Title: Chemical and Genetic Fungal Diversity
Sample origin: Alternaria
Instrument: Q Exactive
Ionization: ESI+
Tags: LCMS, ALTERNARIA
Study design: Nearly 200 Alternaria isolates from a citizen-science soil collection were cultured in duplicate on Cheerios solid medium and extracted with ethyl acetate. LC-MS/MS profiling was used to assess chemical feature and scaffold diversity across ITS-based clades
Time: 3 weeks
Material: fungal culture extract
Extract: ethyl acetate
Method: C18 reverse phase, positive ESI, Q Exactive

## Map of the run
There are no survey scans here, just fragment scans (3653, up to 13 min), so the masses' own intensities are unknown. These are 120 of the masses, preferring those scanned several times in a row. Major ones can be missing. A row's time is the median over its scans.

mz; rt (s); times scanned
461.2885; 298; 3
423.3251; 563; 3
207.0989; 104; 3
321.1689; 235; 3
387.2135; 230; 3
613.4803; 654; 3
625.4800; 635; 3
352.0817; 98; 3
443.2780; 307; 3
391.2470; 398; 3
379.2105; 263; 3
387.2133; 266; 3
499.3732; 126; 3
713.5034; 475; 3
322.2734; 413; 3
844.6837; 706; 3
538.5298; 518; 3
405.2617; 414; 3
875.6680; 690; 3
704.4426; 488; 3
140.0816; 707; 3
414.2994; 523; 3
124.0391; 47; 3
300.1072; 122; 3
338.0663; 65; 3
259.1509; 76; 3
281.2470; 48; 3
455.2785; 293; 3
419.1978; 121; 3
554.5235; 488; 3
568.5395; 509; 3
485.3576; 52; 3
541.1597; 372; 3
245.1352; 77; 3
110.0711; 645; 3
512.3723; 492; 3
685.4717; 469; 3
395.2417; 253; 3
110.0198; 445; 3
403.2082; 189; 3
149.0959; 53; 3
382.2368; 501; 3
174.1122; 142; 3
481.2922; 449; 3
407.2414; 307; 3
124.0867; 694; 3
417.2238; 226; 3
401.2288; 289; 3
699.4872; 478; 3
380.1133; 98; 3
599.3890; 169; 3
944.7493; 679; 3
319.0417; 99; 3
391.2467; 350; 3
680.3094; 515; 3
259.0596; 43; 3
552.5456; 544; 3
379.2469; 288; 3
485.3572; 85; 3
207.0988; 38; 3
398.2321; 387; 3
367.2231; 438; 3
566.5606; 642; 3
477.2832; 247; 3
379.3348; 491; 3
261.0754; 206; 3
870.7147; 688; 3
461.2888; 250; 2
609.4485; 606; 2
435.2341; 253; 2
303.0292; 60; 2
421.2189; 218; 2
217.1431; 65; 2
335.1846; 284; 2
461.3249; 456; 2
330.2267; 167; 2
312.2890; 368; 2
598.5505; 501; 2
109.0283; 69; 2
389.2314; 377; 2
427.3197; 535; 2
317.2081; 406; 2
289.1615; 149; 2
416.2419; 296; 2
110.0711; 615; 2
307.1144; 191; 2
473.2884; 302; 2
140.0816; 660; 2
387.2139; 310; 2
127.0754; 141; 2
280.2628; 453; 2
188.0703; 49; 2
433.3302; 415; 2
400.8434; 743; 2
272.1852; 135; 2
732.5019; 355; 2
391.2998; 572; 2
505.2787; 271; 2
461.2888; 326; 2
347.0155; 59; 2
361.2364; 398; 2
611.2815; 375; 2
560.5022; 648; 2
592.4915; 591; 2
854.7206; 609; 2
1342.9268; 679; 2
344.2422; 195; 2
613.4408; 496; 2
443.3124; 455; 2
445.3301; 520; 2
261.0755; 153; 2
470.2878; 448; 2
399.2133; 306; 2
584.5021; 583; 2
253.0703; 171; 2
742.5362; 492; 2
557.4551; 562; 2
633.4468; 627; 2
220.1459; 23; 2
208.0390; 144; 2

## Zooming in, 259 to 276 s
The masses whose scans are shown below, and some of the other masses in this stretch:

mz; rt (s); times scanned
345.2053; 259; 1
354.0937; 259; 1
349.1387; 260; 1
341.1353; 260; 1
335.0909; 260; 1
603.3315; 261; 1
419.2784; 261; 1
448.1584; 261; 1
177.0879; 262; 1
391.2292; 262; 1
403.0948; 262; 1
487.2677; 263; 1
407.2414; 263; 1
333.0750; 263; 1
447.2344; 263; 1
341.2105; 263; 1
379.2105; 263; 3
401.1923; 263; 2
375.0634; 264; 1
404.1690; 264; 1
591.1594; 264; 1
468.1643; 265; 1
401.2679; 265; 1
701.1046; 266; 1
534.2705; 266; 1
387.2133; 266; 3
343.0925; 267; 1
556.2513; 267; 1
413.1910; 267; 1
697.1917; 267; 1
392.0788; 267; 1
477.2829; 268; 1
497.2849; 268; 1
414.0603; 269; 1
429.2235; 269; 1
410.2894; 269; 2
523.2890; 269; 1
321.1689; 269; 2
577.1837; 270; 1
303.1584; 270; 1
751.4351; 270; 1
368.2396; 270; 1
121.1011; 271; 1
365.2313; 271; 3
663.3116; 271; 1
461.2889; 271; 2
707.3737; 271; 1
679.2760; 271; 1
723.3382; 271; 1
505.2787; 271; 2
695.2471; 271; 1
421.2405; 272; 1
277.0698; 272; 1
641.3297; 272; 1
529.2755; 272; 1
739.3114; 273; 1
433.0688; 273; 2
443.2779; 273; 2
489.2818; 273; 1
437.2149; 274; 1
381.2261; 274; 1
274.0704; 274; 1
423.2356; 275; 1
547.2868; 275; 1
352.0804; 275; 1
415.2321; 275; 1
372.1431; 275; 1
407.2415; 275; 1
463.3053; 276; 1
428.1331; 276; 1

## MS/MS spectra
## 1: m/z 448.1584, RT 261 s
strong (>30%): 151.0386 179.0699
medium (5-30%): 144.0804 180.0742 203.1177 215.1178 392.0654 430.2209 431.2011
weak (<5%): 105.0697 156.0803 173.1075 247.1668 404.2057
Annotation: Ion formula probably C22H26NO9+. (p = 0.81). Likely class: Depsides and depsidones.
Peaks: 179.0699 C10H11O3+; 156.0803 C11H10N+; 151.0386 C8H7O3+; 144.0804 C10H10N+; 105.0697 C8H9+

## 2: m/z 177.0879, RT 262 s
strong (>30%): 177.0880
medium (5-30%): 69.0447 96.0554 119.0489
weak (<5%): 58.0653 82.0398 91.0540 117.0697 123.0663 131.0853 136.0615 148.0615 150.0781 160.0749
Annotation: Ion formula probably C7H9N6+. (p = 0.81).
Peaks: 177.0880 C7H9N6+ (precursor); 150.0781 C6H8N5+ loss of HCN; 148.0615 C6H6N5+ loss of CH3N; 136.0615 C5H6N5+ loss of C2H3N; 123.0663 C5H7N4+ loss of C2H2N2; 96.0554 C4H6N3+ loss of C3H3N3; 82.0398 C3H4N3+ loss of C4H5N3; 69.0447 C3H5N2+

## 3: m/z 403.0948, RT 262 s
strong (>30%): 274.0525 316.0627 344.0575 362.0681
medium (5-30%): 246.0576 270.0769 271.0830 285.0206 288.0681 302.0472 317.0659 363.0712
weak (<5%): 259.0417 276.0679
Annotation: Reads as iron adduct ion (FeC18H23N2O5+). (p = 0.60)

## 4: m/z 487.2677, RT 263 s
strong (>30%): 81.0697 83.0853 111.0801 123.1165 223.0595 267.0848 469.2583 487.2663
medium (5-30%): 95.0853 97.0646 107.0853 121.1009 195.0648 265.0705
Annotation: Ion formula C28H39O7+; adduct and structure open. (p = 0.95).
Peaks: 487.2663 C28H39O7+ (precursor); 469.2583 C28H37O6+ loss of H2O; 267.0848 C13H15O6+; 265.0705 C13H13O6+; 223.0595 C11H11O5+; 195.0648 C10H11O4+; 123.1165 C9H15+; 111.0801 C7H11O+; 107.0853 C8H11+; 97.0646 C6H9O+; 95.0853 C7H11+; 83.0853 C6H11+; 81.0697 C6H9+

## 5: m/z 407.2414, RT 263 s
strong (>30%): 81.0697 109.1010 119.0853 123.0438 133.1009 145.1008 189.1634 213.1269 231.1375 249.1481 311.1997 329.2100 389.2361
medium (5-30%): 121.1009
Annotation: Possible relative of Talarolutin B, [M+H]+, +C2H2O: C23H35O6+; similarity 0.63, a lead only. Formula candidates: C23H35O6+, score 0.79. Top candidate: [M+H]+ of C23H34O6. If C23H35O6+: assigned ions: 329.2100 C21H29O3+, 311.1997 C21H27O2+, 249.1481 C15H21O3+, 231.1375 C15H19O2+, 213.1269 C15H17O+, 189.1634 C14H21+, 145.1008 C11H13+, 133.1009 C10H13+, 123.0438 C7H7O2+, 119.0853 C9H11+, 109.1010 C8H13+, 81.0697 C6H9+.

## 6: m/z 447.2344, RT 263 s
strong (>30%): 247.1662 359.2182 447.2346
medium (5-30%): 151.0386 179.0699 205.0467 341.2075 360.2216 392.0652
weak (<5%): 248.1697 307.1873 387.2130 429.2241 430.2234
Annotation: Ion C23H36NaO7+, likely [M+Na]+ of C23H36O7; structure open. (p = 0.99).
Peaks: 447.2346 C23H36NaO7+ (precursor); 429.2241 C23H34NaO6+ loss of H2O; 387.2130 C21H32NaO5+ loss of C2H4O2; 359.2182 C20H32NaO4+ loss of C3H4O3; 341.2075 C20H30NaO3+; 307.1873 C16H28NaO4+; 247.1662 C14H24NaO2+; 205.0467 C9H10NaO4+; 179.0699 C10H11O3+; 151.0386 C8H7O3+

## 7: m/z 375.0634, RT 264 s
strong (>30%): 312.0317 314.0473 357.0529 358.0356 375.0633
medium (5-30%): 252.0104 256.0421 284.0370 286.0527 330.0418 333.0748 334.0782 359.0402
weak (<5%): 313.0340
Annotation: Ion C17H15N2O6S+, likely [M+H]+ of C17H14N2O6S; structure open. (p = 0.96).
Peaks: 375.0633 C17H15N2O6S+ (precursor); 357.0529 C17H13N2O5S+ loss of H2O; 330.0418 C16H12NO5S+ loss of CH3NO; 314.0473 C16H12NO4S+ loss of CH3NO2; 312.0317 C16H10NO4S+ loss of CH5NO2; 286.0527 C15H12NO3S+ loss of C2H3NO3; 284.0370 C15H10NO3S+ loss of C2H5NO3; 256.0421 C14H10NO2S+

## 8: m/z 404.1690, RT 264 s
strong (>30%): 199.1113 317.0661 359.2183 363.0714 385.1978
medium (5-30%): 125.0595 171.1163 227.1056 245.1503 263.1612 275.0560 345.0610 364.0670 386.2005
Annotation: Reads as calcium adduct ion (CaC15H33O8Na+). (p = 0.57)

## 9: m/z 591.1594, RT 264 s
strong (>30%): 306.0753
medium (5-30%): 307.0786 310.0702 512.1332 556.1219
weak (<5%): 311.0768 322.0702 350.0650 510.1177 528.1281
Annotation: Ion formula probably C30H27N2O11+. Another ion of the same compound would help confirm this. (p = 0.78).
Peaks: 556.1219 C30H22NO10+ loss of H2O + NH3; 512.1332 C29H22NO8+ loss of CH5NO3; 350.0650 C19H12NO6+; 322.0702 C18H12NO5+; 310.0702 C17H12NO5+; 306.0753 C18H12NO4+

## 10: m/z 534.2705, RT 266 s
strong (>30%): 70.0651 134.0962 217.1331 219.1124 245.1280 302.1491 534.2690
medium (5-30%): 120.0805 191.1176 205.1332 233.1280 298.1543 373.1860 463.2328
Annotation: Ion C29H36N5O5+, likely [M+H]+ of C29H35N5O5; structure open. (p = 1.00). Likely class: Carboxylic acids and derivatives.
Structure candidates for C29H35N5O5 [M+H]+, most likely first: CC1NC(=O)C(Cc2ccccc2)N(C)C(=O)CNC(=O)C(Cc2ccccc2)NC(=O)C2CCCN2C1=O (in silico): 0.20; other: 0.80
Peaks: 534.2690 C29H36N5O5+ (precursor); 463.2328 C26H31N4O4+ loss of C3H5NO; 373.1860 C19H25N4O4+; 302.1491 C16H20N3O3+; 298.1543 C17H20N3O2+; 245.1280 C14H17N2O2+; 233.1280 C13H17N2O2+; 219.1124 C12H15N2O2+; 217.1331 C13H17N2O+; 205.1332 C12H17N2O+; 191.1176 C11H15N2O+; 134.0962 C9H12N+; 120.0805 C8H10N+; 70.0651 C4H8N+

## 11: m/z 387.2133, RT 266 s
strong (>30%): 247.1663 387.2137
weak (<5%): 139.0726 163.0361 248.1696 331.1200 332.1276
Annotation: Ion C21H32NaO5+, likely [M+Na]+ of C21H32O5; structure open. (p = 0.97).
Structure candidates for C21H32O5 [M+Na]+, most likely first: Talarolutin B, CC1CC(=O)C2=C(O1)OC1(C)CCC3C(C)(C)C(O)CC(O)C3(C)C1C2: 0.21; Tricycloalternarene 6a, CC(CCC(O)C(C)(C)O)C1=CCC2(C)OC3=C(CC12)C(=O)CCC3O: 0.11; Tricycloalternarene E, CC(CO)CCCC(C)C1=CCC2(C)OC3=C(CC12O)C(=O)C(O)CC3: 0.11; Tricycloalternarene 6b, CC(CCC(O)C(C)(C)O)C1=CCC2(C)OC3=C(CC12)C(=O)C(O)CC3: 0.08; other: 0.49
Peaks: 387.2137 C21H32NaO5+ (precursor); 247.1663 C14H24NaO2+; 163.0361 C7H8NaO3+; 139.0726 C6H12NaO2+

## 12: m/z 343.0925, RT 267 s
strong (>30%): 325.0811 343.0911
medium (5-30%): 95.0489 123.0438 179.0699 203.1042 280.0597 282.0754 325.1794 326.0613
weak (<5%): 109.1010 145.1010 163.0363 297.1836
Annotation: Ion formula probably C17H15N2O6+. (p = 0.76).
Peaks: 343.0911 C17H15N2O6+ (precursor); 325.0811 C17H13N2O5+ loss of H2O; 282.0754 C16H12NO4+ loss of CH3NO2; 280.0597 C16H10NO4+ loss of CH5NO2; 179.0699 C10H11O3+; 123.0438 C7H7O2+; 95.0489 C6H7O+

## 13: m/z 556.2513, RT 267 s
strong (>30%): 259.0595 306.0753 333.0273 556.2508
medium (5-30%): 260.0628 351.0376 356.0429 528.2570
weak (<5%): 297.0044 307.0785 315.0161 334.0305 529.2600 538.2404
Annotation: Appears at about the same time as scan 10, and the two masses fit one molecule, C29H35N5O5, as [M+H]+ there and [M+Na]+ here. The ion is then C29H35N5NaO5+.
Peaks: 556.2508 C29H35N5NaO5+ (precursor); 528.2570 C28H35N5NaO4+ loss of CO; 259.0595 C14H11O5+

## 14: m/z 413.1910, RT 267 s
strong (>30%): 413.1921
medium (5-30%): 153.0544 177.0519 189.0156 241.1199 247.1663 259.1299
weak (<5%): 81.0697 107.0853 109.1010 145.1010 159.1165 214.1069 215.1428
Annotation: Ion C22H30NaO6+, likely [M+Na]+ of C22H30O6; structure open. This scan alone may not settle the call. (p = 0.88).
Peaks: 413.1921 C22H30NaO6+ (precursor); 259.1299 C14H20NaO3+; 247.1663 C14H24NaO2+; 241.1199 C14H18NaO2+; 215.1428 C15H19O+; 189.0156 C8H6NaO4+; 177.0519 C8H10NaO3+; 159.1165 C12H15+; 153.0544 C8H9O3+; 145.1010 C11H13+; 109.1010 C8H13+; 107.0853 C8H11+; 81.0697 C6H9+

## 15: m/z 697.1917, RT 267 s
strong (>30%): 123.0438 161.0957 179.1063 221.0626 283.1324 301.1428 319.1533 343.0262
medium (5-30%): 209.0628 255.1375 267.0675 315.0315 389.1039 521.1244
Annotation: Formula candidates: C29H38NaO18+, score 0.11. By mass alone: 123.0438 C7H7O2+.

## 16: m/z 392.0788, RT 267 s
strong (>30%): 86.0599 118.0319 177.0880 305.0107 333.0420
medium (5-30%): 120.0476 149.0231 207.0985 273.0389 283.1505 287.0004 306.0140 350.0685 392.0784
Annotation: Ion C18H18NO7S+, likely [M+H]+ of C18H17NO7S; structure open. (p = 0.76).
Peaks: 392.0784 C18H18NO7S+ (precursor); 350.0685 C16H16NO6S+ loss of C2H2O; 333.0420 C16H13O6S+ loss of C2H5NO; 305.0107 C14H9O6S+ loss of C4H9NO; 273.0389 C14H9O6+; 149.0231 C8H5O3+; 120.0476 C4H10NOS+; 118.0319 C4H8NOS+; 86.0599 C4H8NO+

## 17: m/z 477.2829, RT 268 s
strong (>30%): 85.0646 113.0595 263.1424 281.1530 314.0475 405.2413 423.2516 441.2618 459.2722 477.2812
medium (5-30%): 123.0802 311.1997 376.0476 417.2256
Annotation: Ion C27H41O7+, likely [M+H]+ of C27H40O7; structure open. (p = 0.77).
Peaks: 477.2812 C27H41O7+ (precursor); 459.2722 C27H39O6+ loss of H2O; 441.2618 C27H37O5+ loss of 2 H2O; 423.2516 C27H35O4+ loss of 3 H2O; 417.2256 C24H33O6+ loss of C3H8O; 405.2413 C27H33O3+; 311.1997 C21H27O2+; 123.0802 C8H11O+; 113.0595 C6H9O2+; 85.0646 C5H9O+

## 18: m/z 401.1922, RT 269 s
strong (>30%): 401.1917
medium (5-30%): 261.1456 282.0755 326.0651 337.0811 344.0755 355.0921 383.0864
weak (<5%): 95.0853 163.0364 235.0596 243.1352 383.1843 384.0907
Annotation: Ion C21H30NaO6+, likely [M+Na]+ of C21H30O6; structure open.

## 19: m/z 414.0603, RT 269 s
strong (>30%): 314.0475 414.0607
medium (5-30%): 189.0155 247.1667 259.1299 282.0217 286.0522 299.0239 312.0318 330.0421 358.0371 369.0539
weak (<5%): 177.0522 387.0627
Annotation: Appears at about the same time as scan 16, and together they fit one molecule, C18H17NO7S, as [M+H]+ there and [M+Na]+ here. The ion is then C18H17NNaO7S+.
Peaks: 414.0607 C18H17NNaO7S+ (precursor); 358.0371 C17H12NO6S+; 330.0421 C16H12NO5S+ loss of C2H5NaO2; 314.0475 C16H12NO4S+; 312.0318 C16H10NO4S+; 299.0239 C15H9NO4S+•; 286.0522 C15H12NO3S+; 282.0217 C15H8NO3S+; 189.0155 C8H6NaO4+; 177.0522 C8H10NaO3+

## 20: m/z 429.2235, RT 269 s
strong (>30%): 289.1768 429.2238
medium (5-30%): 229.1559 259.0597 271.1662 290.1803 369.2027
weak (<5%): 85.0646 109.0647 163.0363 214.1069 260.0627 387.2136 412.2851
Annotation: Ion C23H34NaO6+, likely [M+Na]+ of C23H34O6; structure open. (p = 0.91).
Peaks: 429.2238 C23H34NaO6+ (precursor); 387.2136 C21H32NaO5+ loss of C2H2O; 369.2027 C21H30NaO4+ loss of C2H4O2; 289.1768 C16H26NaO3+; 271.1662 C16H24NaO2+; 229.1559 C14H22NaO+; 163.0363 C7H8NaO3+; 109.0647 C7H9O+

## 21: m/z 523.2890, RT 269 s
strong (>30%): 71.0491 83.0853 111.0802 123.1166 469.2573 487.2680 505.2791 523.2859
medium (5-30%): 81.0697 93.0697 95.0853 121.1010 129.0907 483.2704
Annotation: Ion formula C28H43O9+; adduct and structure open. (p = 0.93).
Peaks: 523.2859 C28H43O9+ (precursor); 505.2791 C28H41O8+ loss of H2O; 487.2680 C28H39O7+ loss of 2 H2O; 469.2573 C28H37O6+ loss of 3 H2O; 129.0907 C7H13O2+; 123.1166 C9H15+; 111.0802 C7H11O+; 95.0853 C7H11+; 93.0697 C7H9+; 83.0853 C6H11+; 81.0697 C6H9+; 71.0491 C4H7O+

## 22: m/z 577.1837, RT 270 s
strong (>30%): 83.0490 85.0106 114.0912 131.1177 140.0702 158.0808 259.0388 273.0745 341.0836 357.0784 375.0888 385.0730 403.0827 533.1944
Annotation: Formula candidates: C27H33N2O10S+, score 0.33. Neutral losses: CO2 to 533.1944. By mass alone: 158.0808 C7H12NO3+, 140.0702 C7H10NO2+, 131.1177 C6H15N2O+, 114.0912 C6H12NO+, 83.0490 C5H7O+.

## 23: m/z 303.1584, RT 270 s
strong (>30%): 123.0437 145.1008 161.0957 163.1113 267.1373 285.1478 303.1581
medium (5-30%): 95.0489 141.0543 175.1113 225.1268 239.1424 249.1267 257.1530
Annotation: Ion formula C18H23O4+; adduct and structure open. (p = 1.00).
Peaks: 303.1581 C18H23O4+ (precursor); 285.1478 C18H21O3+ loss of H2O; 267.1373 C18H19O2+ loss of 2 H2O; 257.1530 C17H21O2+ loss of CH2O2; 249.1267 C18H17O+ loss of 3 H2O; 239.1424 C17H19O+ loss of CH2O2 + H2O; 225.1268 C16H17O+ loss of C2H6O3; 175.1113 C12H15O+; 163.1113 C11H15O+; 161.0957 C11H13O+; 145.1008 C11H13+; 141.0543 C7H9O3+; 123.0437 C7H7O2+; 95.0489 C6H7O+

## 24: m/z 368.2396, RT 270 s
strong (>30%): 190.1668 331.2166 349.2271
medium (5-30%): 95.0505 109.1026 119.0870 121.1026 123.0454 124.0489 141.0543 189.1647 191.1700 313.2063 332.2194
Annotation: Ion formula C18H35NNaO5+; adduct and structure open. Another ion of the same compound would help confirm this. Much of the strong signal is not assigned to this ion.

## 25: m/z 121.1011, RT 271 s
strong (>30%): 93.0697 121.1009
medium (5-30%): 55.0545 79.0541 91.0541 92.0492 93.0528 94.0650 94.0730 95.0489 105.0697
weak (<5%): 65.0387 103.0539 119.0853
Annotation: Ion formula C9H13+; adduct and structure open. (p = 1.00).
Peaks: 105.0697 C8H9+ loss of CH4; 93.0697 C7H9+ loss of C2H4; 91.0541 C7H7+ loss of C2H6; 79.0541 C6H7+ loss of C3H6; 65.0387 C5H5+ loss of C4H8; 55.0545 C4H7+ loss of C5H6

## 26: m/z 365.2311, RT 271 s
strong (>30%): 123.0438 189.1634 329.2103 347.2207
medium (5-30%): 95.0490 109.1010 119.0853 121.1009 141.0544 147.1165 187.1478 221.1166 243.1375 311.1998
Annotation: Ion formula C21H33O5+; adduct and structure open. (p = 1.00).
Peaks: 347.2207 C21H31O4+ loss of H2O; 329.2103 C21H29O3+ loss of 2 H2O; 311.1998 C21H27O2+ loss of 3 H2O; 221.1166 C13H17O3+; 189.1634 C14H21+; 187.1478 C14H19+; 147.1165 C11H15+; 141.0544 C7H9O3+; 123.0438 C7H7O2+; 119.0853 C9H11+; 109.1010 C8H13+; 95.0490 C6H7O+

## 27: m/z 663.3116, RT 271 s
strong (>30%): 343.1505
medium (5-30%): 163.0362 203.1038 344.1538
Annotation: Ion formula C36H48NaO10+; adduct and structure open. (p = 0.92).
Peaks: 343.1505 C18H24NaO5+; 203.1038 C11H16NaO2+; 163.0362 C7H8NaO3+

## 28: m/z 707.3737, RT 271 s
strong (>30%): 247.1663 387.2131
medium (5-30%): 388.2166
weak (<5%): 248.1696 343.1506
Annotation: Formula candidates: C39H56NaO10+, score 0.20.

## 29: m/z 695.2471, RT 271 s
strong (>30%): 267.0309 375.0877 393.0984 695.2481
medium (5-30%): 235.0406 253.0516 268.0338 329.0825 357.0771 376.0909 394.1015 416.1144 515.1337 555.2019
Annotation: Formula candidates: C41H35N4O7+, score 0.13.

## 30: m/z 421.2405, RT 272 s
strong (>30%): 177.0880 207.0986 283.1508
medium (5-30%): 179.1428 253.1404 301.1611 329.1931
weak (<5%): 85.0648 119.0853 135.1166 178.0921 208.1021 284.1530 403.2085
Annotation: [M+H]+ of C16H32N6O7, probably COCOCN(COC)c1nc(N(COC)COC)nc(N(COC)COC)n1. (p = 0.75). Likely class: Organonitrogen compounds.
Structure candidates for C16H32N6O7 [M+H]+, most likely first: COCOCN(COC)c1nc(N(COC)COC)nc(N(COC)COC)n1: 0.75; other: 0.25
Peaks: 329.1931 C13H25N6O4+ loss of C3H8O3; 301.1611 C11H21N6O4+; 207.0986 C8H11N6O+; 179.1428 C12H19O+; 177.0880 C7H9N6+

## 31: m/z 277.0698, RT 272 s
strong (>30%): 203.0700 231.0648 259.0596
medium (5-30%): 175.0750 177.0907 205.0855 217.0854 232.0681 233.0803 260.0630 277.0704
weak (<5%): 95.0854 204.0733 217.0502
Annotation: Ion C14H13O6+, likely [M+H]+ of C14H12O6; structure open. (p = 0.94).
Peaks: 277.0704 C14H13O6+ (precursor); 259.0596 C14H11O5+ loss of H2O; 233.0803 C13H13O4+ loss of CO2; 231.0648 C13H11O4+ loss of CH2O2; 205.0855 C12H13O3+ loss of C2O3; 203.0700 C12H11O3+ loss of C2H2O3; 177.0907 C11H13O2+ loss of C3O4; 175.0750 C11H11O2+

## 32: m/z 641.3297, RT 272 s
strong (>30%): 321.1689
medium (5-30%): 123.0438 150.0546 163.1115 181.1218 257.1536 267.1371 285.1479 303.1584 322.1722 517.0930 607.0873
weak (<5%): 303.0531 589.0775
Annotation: Ion formula C36H49O10+; adduct and structure open. (p = 0.93).
Peaks: 321.1689 C18H25O5+; 303.1584 C18H23O4+; 285.1479 C18H21O3+; 267.1371 C18H19O2+; 257.1536 C17H21O2+; 181.1218 C11H17O2+; 163.1115 C11H15O+; 123.0438 C7H7O2+

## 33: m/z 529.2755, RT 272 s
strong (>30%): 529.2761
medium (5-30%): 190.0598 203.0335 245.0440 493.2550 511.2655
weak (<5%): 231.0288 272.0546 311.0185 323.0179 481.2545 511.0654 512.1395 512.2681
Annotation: Ion C28H42NaO8+, likely [M+Na]+ of C28H42O8; structure open. (p = 0.95).
Peaks: 529.2761 C28H42NaO8+ (precursor); 511.2655 C28H40NaO7+ loss of H2O; 481.2545 C27H38NaO6+ loss of CH4O2; 245.0440 C13H9O5+; 231.0288 C12H7O5+; 203.0335 C11H7O4+; 190.0598 C9H11NaO3+•

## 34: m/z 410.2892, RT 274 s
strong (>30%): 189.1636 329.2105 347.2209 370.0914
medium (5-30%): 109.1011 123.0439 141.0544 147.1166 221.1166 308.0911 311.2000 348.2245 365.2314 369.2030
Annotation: Ion C23H40NO5+, likely [M+NH4]+ of C23H36O5; structure open. (p = 0.94). Likely class: Prenol lipids.
Peaks: 365.2314 C21H33O5+ loss of C2H7N; 347.2209 C21H31O4+; 329.2105 C21H29O3+; 311.2000 C21H27O2+; 221.1166 C13H17O3+; 189.1636 C14H21+; 147.1166 C11H15+; 141.0544 C7H9O3+; 123.0439 C7H7O2+; 109.1011 C8H13+

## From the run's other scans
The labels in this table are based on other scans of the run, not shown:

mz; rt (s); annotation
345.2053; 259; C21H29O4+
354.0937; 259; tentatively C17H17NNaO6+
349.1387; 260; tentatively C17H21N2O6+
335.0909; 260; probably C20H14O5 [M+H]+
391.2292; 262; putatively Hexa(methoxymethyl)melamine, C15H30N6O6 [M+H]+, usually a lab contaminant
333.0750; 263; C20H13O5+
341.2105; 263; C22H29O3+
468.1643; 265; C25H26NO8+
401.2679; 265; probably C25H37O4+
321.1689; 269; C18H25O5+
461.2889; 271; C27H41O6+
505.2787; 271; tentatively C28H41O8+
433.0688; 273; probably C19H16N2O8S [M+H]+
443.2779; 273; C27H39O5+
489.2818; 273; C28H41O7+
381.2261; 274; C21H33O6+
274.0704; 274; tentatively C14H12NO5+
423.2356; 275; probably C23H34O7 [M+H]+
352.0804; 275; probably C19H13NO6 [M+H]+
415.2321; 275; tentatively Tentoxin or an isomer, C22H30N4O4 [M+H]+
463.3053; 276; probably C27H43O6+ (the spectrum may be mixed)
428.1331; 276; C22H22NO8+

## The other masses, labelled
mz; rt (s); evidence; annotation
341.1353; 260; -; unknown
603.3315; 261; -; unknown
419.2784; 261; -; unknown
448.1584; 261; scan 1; tentatively C22H26NO9+
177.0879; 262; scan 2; tentatively C7H9N6+
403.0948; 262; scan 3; probably an iron adduct ion
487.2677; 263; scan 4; C28H39O7+
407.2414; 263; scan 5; unknown
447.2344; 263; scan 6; probably C23H36O7 [M+Na]+
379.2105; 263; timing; probably [M+H]+ of the molecule that gives 401.1923 (C21H30O6)
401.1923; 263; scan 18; probably C21H30O6 [M+Na]+
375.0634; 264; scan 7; probably C17H14N2O6S [M+H]+
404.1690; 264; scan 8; probably a calcium adduct ion
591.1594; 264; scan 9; tentatively C30H27N2O11+
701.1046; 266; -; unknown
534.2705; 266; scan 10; probably C29H35N5O5 [M+H]+
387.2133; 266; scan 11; probably C21H32O5 [M+Na]+
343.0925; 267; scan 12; tentatively C17H15N2O6+
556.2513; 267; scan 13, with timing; probably [M+Na]+ of the molecule that gives 534.2705 (C29H35N5O5)
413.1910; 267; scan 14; probably C22H30O6 [M+Na]+
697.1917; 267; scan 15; unknown
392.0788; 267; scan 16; probably C18H17NO7S [M+H]+
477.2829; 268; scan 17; probably C27H40O7 [M+H]+
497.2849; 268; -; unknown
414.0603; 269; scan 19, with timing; probably [M+Na]+ of the molecule that gives 392.0788 (C18H17NO7S)
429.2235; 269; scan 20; probably C23H34O6 [M+Na]+
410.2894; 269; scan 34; probably C23H36O5 [M+NH4]+
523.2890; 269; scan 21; C28H43O9+
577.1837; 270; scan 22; unknown
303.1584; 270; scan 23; C18H23O4+
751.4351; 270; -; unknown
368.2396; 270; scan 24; probably C18H35NNaO5+ (the spectrum may be mixed)
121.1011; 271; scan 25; C9H13+
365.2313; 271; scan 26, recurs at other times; C21H33O5+ (perhaps background, or a peak's tail)
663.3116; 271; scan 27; C36H48NaO10+
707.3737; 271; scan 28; unknown
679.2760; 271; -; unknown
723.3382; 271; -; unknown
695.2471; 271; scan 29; unknown
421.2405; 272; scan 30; likely COCOCN(COC)c1nc(N(COC)COC)nc(N(COC)COC)n1, C16H32N6O7 [M+H]+, usually a lab contaminant
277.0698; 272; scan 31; probably C14H12O6 [M+H]+
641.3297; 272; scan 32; C36H49O10+
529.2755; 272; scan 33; probably C28H42O8 [M+Na]+
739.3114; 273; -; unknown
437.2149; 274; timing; probably [M+Na]+ of the molecule that gives 415.2321 (tentatively Tentoxin or an isomer)
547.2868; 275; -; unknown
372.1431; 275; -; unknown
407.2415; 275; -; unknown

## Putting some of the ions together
- At 263 s, 2 masses probably come from one molecule, C21H30O6: 401.1923 [M+Na]+ and 379.2105 [M+H]+.
- At 266 s, 2 masses probably come from one molecule, C29H35N5O5: 534.2705 [M+H]+ and 556.2513 [M+Na]+.
- At 267 s, 2 masses probably come from one molecule, C18H17NO7S: 392.0788 [M+H]+ and 414.0603 [M+Na]+.
- At 275 s, 2 masses probably come from one molecule, tentatively Tentoxin or an isomer (C22H30N4O4): 415.2321 [M+H]+ and 437.2149 [M+Na]+.